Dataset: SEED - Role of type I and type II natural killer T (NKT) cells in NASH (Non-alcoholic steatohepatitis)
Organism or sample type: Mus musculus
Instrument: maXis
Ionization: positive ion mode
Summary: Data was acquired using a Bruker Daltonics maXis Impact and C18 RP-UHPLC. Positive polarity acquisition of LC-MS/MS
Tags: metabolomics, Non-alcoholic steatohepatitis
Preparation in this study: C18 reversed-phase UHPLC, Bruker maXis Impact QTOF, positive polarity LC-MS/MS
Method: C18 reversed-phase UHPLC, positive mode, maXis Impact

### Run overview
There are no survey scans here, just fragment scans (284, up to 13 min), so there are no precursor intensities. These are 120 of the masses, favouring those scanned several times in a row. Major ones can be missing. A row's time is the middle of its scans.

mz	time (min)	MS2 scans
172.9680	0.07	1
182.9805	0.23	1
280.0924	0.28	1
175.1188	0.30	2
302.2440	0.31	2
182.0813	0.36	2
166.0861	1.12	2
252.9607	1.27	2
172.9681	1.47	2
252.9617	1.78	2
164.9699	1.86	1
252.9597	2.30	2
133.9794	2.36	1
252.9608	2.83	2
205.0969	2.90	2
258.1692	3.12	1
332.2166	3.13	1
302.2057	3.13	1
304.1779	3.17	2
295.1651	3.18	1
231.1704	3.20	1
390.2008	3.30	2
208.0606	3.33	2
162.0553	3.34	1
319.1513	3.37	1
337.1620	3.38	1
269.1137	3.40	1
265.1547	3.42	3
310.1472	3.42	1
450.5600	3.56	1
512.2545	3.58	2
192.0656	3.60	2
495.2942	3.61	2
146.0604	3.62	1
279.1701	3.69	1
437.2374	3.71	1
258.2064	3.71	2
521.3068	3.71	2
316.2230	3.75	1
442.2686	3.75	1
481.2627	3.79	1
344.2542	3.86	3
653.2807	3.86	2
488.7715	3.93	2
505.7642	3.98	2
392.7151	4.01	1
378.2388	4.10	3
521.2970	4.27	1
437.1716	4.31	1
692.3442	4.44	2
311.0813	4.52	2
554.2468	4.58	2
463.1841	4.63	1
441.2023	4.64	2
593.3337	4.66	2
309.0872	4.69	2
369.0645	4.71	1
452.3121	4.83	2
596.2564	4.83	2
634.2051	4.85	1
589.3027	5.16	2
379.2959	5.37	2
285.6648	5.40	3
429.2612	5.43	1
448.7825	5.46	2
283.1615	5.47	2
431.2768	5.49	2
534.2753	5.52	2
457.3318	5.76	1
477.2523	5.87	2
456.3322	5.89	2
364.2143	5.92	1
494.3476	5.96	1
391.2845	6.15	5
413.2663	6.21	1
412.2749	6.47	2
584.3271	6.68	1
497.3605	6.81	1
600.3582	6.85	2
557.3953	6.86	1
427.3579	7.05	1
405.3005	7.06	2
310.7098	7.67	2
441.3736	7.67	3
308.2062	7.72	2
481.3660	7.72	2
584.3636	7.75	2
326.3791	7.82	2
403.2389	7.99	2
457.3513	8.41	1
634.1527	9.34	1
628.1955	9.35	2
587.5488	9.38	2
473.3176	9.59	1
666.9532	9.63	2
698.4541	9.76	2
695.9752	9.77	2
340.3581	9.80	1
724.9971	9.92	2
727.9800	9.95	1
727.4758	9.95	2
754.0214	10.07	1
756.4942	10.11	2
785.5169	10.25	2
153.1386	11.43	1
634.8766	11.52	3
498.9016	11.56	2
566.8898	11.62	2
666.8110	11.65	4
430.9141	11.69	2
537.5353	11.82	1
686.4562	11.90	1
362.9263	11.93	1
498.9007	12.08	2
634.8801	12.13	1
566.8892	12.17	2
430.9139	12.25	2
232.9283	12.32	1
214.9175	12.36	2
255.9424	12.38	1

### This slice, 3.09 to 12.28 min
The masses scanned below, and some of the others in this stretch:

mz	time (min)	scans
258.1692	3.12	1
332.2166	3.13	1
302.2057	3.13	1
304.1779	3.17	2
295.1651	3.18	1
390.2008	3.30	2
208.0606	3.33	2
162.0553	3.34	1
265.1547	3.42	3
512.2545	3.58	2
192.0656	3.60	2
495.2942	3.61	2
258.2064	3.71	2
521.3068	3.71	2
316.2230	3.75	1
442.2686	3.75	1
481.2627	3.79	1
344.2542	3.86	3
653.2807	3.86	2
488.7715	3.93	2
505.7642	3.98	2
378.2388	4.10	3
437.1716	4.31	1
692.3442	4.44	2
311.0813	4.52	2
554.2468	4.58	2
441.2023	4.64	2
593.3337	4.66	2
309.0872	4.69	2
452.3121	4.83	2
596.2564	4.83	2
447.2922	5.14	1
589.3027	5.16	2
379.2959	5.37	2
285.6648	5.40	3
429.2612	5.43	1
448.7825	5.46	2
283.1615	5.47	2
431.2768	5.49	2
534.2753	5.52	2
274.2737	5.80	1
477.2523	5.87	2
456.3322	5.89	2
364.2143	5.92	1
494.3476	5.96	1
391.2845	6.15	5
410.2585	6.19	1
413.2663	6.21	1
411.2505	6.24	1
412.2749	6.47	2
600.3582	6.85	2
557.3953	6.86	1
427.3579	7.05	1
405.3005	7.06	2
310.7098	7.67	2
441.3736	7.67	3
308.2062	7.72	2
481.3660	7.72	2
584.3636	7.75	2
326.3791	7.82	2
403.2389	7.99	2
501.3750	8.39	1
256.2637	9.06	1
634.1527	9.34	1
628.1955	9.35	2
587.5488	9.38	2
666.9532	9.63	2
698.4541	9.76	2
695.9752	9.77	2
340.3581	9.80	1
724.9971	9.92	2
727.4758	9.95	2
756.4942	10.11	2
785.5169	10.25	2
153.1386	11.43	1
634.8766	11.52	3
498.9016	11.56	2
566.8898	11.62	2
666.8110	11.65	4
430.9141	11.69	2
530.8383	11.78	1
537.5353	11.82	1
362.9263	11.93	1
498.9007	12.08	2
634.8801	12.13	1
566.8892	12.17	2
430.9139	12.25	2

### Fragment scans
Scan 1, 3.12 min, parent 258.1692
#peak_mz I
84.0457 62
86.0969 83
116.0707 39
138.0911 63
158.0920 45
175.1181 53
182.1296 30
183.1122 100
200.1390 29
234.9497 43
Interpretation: Low-mass fragments fit 116.0707 C5H10NO2+, 86.0969 C5H12N+. Often a marker: 86.0969 (leucine or isoleucine immonium); isomers are possible. No confident formula. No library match.

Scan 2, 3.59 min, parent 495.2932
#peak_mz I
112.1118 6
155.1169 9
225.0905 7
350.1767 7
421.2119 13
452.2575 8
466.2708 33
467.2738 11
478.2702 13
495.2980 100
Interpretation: Ion C28H39N4O4+, likely [M+H]+ of C28H38N4O4; structure open. Class: Macrolactams.
Chance of each structure for C28H38N4O4 [M+H]+:
  17% O=C1CC2NCCCNCCCCN(CCCN1)C(=O)CCc1ccc(O)c(c1)Oc1ccc2cc1 (in silico)
  83% not listed
Assigned peaks:
  495.2980: C28H39N4O4+ (precursor)
  478.2702: C28H36N3O4+ loss of NH3
  466.2708: C27H36N3O4+ loss of CH3N
  421.2119: C25H29N2O4+ loss of C3H10N2
  350.1767: C22H24NO3+
  225.0905: C15H13O2+
  112.1118: C7H14N+

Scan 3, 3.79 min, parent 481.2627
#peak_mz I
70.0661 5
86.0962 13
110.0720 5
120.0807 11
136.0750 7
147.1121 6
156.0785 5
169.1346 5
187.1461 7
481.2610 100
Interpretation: Ion formula probably C21H38N4NaO7+. Another ion of the same compound would help confirm this.
Assigned peaks:
  481.2610: C21H38N4NaO7+ (precursor)
  169.1346: C9H17N2O+
  156.0785: C9H11NNa+
  147.1121: C6H15N2O2+
  136.0750: C8H10NO+
  120.0807: C8H10N+
  110.0720: C5H8N3+
  86.0962: C5H12N+
  70.0661: C4H8N+

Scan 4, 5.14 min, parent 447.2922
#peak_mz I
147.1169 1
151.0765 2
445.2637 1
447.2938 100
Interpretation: Ion formula probably C27H43O3S+.

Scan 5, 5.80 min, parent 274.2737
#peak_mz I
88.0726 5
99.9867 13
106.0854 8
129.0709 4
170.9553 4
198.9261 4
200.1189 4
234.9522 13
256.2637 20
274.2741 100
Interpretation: Ion formula C16H36NO2+; adduct and structure open.

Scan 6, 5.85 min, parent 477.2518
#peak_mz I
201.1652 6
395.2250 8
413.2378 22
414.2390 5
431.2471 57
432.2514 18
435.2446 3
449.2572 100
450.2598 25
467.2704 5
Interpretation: Neutral losses: CO to 449.2572, CH2O2 to 431.2471, CH2O2 + H2O to 413.2378. No confident formula. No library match.

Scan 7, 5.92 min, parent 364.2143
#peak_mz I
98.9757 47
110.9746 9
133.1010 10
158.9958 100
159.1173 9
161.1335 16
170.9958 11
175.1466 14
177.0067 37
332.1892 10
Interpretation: Neutral losses: CH4O to 332.1892, C8H13NO5 to 161.1335. Low-mass fragments fit 161.1335 C12H17+, 159.1173 C12H15+, 133.1010 C10H13+. No confident formula. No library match.

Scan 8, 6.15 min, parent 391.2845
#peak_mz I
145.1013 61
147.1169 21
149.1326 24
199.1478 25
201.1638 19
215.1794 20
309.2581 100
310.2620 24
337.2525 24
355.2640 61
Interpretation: 12-Ketolithocholic acid, C24H38O4, [M+H]+, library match (level 2). SMILES CC(CCC(=O)O)C1CCC2C3CCC4CC(O)CCC4(C)C3CC(=O)C12C Isomers are not excluded.
Assigned peaks:
  355.2640: C24H35O2+ loss of 2 H2O
  337.2525: C24H33O+ loss of 3 H2O
  309.2581: C23H33+
  215.1794: C16H23+
  201.1638: C15H21+
  199.1478: C15H19+
  149.1326: C11H17+
  147.1169: C11H15+
  145.1013: C11H13+

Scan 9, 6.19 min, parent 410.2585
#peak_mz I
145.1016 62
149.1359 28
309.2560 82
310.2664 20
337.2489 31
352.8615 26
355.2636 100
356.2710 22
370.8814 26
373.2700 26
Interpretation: Low-mass fragments fit 145.1016 C11H13+. No confident formula. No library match.

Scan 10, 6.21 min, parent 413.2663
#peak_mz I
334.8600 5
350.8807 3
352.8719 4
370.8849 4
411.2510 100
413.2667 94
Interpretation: Appears at about the same time as scan 8, and together they fit one molecule, C24H38O4, as [M+H]+ there and [M+Na]+ here. That would make the ion C24H38NaO4+.

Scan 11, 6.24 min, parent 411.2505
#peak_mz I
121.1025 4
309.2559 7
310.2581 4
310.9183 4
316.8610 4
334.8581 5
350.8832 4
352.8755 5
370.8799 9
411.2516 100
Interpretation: Ion formula C24H36NaO4+; adduct and structure open. A better scan would help confirm this.

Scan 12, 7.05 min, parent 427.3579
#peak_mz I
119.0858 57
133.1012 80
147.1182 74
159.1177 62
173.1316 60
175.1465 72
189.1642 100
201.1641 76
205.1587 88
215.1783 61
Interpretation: Ion formula probably C29H47O2+. A better scan would help confirm this.
Chance of each structure for C29H46O2 [M+H]+:
  5% CC1C(=O)CCC2(C)C1CCC1(C)C2CCC2C3C4OCC3(CCC4(C)C)CCC21C
  4% CC1(C)CCC23CCC4(C)C(CCC5C6(C)CCC(=O)C(C)(C)C6CCC54C)C2C1O3
  3% CC1(C)CCC2(O)CCC3(C)C(=CCC4C5(C)CCC(=O)C(C)(C)C5CCC43C)C2C1
  88% not listed
Assigned peaks:
  205.1587: C14H21O+
  201.1641: C15H21+
  189.1642: C14H21+
  159.1177: C12H15+
  133.1012: C10H13+
  119.0858: C9H11+

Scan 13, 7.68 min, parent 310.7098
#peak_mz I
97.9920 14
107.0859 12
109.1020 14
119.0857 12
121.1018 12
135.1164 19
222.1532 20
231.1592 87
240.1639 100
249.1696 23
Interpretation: Low-mass fragments fit 109.1020 C8H13+, 107.0859 C8H11+. No confident formula. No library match.

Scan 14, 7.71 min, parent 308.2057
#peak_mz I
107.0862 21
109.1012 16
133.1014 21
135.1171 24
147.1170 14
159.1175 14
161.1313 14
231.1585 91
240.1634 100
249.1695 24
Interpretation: Low-mass fragments fit 159.1175 C12H15+, 147.1170 C11H15+, 135.1171 C10H15+, 133.1014 C10H13+, 109.1012 C8H13+, 107.0862 C8H11+. No confident formula. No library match.

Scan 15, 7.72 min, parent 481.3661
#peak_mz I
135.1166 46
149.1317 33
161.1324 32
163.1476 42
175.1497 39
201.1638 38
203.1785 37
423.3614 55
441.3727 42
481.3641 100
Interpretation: Ion C30H50NaO3+, likely [M+Na]+ of C30H50O3; structure open.
Assigned peaks:
  481.3641: C30H50NaO3+ (precursor)
  203.1785: C15H23+
  201.1638: C15H21+
  163.1476: C12H19+
  161.1324: C12H17+
  149.1317: C11H17+
  135.1166: C10H15+

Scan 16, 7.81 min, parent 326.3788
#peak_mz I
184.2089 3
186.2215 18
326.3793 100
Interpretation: Tentatively Didecyl-dimethylammonium, CCCCCCCCCC[N+](C)(C)CCCCCCCCCC or a related isomer (C22H48N, [M]+). Class: Organonitrogen compounds. A better scan would help confirm this.
Assigned peaks:
  326.3793: C22H48N+ (precursor)
  186.2215: C12H28N+

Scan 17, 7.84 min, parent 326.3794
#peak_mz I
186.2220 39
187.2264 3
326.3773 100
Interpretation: Likely Didecyl-dimethylammonium, CCCCCCCCCC[N+](C)(C)CCCCCCCCCC or a close isomer (C22H48N, [M]+). A better scan would help confirm this.
Assigned peaks:
  326.3773: C22H48N+ (precursor)
  186.2220: C12H28N+

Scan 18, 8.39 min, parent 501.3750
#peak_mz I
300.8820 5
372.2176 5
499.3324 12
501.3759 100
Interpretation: Ion formula probably C32H51O4+. What was isolated is the M+2 isotope of that ion.

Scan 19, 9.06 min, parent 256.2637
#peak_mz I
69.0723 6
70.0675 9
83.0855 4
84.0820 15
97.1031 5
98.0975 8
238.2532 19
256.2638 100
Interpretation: Ion formula C16H34NO+; adduct and structure open. A better scan would help confirm this.

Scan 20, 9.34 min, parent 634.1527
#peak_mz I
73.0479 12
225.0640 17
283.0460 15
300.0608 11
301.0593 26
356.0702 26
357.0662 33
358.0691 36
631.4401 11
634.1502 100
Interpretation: Formula candidates: C30H29NNaO13+ 0.11. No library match.

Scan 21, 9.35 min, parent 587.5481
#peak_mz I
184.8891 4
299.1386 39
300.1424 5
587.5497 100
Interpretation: Ion formula C36H72N2NaO2+; adduct and structure open. Another ion of the same compound would help confirm this.

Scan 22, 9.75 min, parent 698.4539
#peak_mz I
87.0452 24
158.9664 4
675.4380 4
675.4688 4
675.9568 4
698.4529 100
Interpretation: Reads as siloxane background ion. A better scan would help confirm this.

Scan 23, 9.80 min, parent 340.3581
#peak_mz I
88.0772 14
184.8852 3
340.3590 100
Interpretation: Ion formula C22H46NO+; adduct and structure open. A better scan would help confirm this.

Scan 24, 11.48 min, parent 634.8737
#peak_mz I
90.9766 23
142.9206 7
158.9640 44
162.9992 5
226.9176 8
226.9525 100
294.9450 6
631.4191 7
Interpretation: Reads as salt cluster ion.

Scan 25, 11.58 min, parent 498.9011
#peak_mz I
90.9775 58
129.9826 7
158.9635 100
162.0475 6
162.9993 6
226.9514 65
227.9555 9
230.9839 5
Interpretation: Reads as salt cluster ion.

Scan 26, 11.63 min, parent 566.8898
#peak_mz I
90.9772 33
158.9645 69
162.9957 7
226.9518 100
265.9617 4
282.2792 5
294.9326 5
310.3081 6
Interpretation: Reads as salt cluster ion.

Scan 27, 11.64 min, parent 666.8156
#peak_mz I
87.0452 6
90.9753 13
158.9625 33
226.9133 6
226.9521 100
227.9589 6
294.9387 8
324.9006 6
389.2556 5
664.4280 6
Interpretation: Reads as inorganic or metal-containing ion.

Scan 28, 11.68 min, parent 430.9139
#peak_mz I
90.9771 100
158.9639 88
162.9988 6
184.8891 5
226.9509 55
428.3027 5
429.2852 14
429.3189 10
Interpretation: Reads as salt cluster ion.

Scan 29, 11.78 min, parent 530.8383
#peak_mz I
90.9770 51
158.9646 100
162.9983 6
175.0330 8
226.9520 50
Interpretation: Probably not a sample metabolite as such: salt cluster ion, C5H9O12Cl2Na7K+.

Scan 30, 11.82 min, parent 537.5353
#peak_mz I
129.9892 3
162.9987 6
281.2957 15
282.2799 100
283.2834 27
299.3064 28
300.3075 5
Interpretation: Tentatively N-[2-(hexadecanoylamino)ethyl]hexadecanamide, CCCCCCCCCCCCCCCC(=O)NCCNC(=O)CCCCCCCCCCCCCCC or a related isomer (C34H68N2O2, [M+H]+). Class: Fatty Acyls.
Assigned peaks:
  299.3064: C18H39N2O+
  282.2799: C18H36NO+
  281.2957: C18H37N2+

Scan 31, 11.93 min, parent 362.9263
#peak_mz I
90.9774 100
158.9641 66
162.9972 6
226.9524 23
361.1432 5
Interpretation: Reads as salt cluster ion.

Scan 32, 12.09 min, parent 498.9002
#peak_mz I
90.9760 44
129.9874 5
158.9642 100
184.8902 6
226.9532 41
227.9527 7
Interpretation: Reads as salt cluster ion.

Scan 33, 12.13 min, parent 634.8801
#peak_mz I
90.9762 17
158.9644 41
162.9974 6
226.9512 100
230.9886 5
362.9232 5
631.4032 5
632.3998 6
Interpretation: Reads as salt cluster ion.

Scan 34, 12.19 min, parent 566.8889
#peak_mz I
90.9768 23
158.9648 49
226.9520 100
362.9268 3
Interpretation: Reads as salt cluster ion.

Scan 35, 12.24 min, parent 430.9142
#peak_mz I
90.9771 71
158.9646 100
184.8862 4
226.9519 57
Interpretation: Reads as salt cluster ion.

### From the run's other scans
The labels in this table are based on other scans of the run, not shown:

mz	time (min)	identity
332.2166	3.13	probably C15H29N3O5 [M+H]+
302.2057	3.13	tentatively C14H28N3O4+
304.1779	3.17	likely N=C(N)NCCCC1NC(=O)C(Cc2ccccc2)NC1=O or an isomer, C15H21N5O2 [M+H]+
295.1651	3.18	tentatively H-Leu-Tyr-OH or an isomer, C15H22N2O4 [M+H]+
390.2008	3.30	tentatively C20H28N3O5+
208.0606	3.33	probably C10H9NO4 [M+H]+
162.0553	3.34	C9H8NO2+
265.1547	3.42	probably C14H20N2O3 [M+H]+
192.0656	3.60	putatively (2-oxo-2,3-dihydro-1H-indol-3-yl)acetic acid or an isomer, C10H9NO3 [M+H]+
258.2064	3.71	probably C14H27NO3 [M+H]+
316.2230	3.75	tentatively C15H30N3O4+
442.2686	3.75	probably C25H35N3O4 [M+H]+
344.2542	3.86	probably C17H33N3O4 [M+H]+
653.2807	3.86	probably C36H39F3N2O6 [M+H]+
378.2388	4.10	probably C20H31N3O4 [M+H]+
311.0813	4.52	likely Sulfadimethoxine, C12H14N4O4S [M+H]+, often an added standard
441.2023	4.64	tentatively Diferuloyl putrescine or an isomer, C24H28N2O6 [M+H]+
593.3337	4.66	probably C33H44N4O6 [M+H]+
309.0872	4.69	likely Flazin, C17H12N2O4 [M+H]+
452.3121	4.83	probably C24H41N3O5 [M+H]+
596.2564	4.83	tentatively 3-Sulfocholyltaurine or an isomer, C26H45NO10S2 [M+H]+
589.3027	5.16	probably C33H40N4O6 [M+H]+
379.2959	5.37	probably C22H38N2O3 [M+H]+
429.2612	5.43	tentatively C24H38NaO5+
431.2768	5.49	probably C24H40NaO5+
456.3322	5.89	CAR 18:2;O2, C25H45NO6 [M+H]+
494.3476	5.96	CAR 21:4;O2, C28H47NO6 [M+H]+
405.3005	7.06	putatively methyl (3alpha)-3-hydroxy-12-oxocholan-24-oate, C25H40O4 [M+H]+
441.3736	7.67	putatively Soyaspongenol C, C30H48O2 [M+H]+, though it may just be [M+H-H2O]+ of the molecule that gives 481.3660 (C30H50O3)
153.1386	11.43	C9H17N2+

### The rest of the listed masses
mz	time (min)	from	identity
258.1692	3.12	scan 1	unassigned
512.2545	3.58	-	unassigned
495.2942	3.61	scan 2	probably C28H38N4O4 [M+H]+
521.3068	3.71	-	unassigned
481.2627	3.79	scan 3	tentatively C21H38N4NaO7+
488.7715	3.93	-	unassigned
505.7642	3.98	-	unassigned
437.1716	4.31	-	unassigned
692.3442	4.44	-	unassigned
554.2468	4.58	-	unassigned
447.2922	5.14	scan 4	tentatively C27H43O3S+
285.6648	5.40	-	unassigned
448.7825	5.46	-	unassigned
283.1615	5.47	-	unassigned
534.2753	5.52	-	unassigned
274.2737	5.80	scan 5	probably C16H36NO2+
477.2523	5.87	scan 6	unassigned
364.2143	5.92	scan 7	unassigned
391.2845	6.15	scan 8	putatively 12-Ketolithocholic acid, C24H38O4 [M+H]+
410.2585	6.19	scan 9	unassigned
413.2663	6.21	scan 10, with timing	probably [M+Na]+ of the molecule that gives 391.2845 (putatively 12-Ketolithocholic acid)
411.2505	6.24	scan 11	probably C24H36NaO4+
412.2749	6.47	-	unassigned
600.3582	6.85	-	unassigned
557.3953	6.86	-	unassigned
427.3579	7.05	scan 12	tentatively C29H47O2+
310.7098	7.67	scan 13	unassigned
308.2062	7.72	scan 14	unassigned
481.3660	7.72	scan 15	probably C30H50O3 [M+Na]+
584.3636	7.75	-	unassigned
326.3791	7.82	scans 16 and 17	likely Didecyl-dimethylammonium or an isomer, C22H48N [M]+, usually a lab contaminant
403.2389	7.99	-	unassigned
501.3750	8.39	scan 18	perhaps an isotope peak of C32H51O4+
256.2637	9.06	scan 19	probably C16H34NO+
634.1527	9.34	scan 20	unassigned
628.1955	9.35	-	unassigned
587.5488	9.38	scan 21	probably C36H72N2NaO2+
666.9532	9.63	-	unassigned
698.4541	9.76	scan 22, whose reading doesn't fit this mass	unassigned
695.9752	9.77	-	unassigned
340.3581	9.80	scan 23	probably C22H46NO+
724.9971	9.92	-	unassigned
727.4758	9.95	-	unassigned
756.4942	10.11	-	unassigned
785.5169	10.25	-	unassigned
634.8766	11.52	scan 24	probably a salt cluster ion
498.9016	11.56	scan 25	probably a salt cluster ion
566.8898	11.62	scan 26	probably a salt cluster ion
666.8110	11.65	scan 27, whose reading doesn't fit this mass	unassigned
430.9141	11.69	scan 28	probably a salt cluster ion
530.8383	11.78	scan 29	probably a salt cluster ion
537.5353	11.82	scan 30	tentatively N-[2-(hexadecanoylamino)ethyl]hexadecanamide or an isomer, C34H68N2O2 [M+H]+, usually a lab contaminant
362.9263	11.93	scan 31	probably a salt cluster ion
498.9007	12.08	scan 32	probably a salt cluster ion
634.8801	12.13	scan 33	probably a salt cluster ion
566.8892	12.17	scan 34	probably a salt cluster ion
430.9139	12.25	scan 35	probably a salt cluster ion

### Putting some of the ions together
- At 6.15 min, 2 masses probably come from one molecule, putatively 12-Ketolithocholic acid (C24H38O4): 391.2845 [M+H]+ and 413.2663 [M+Na]+.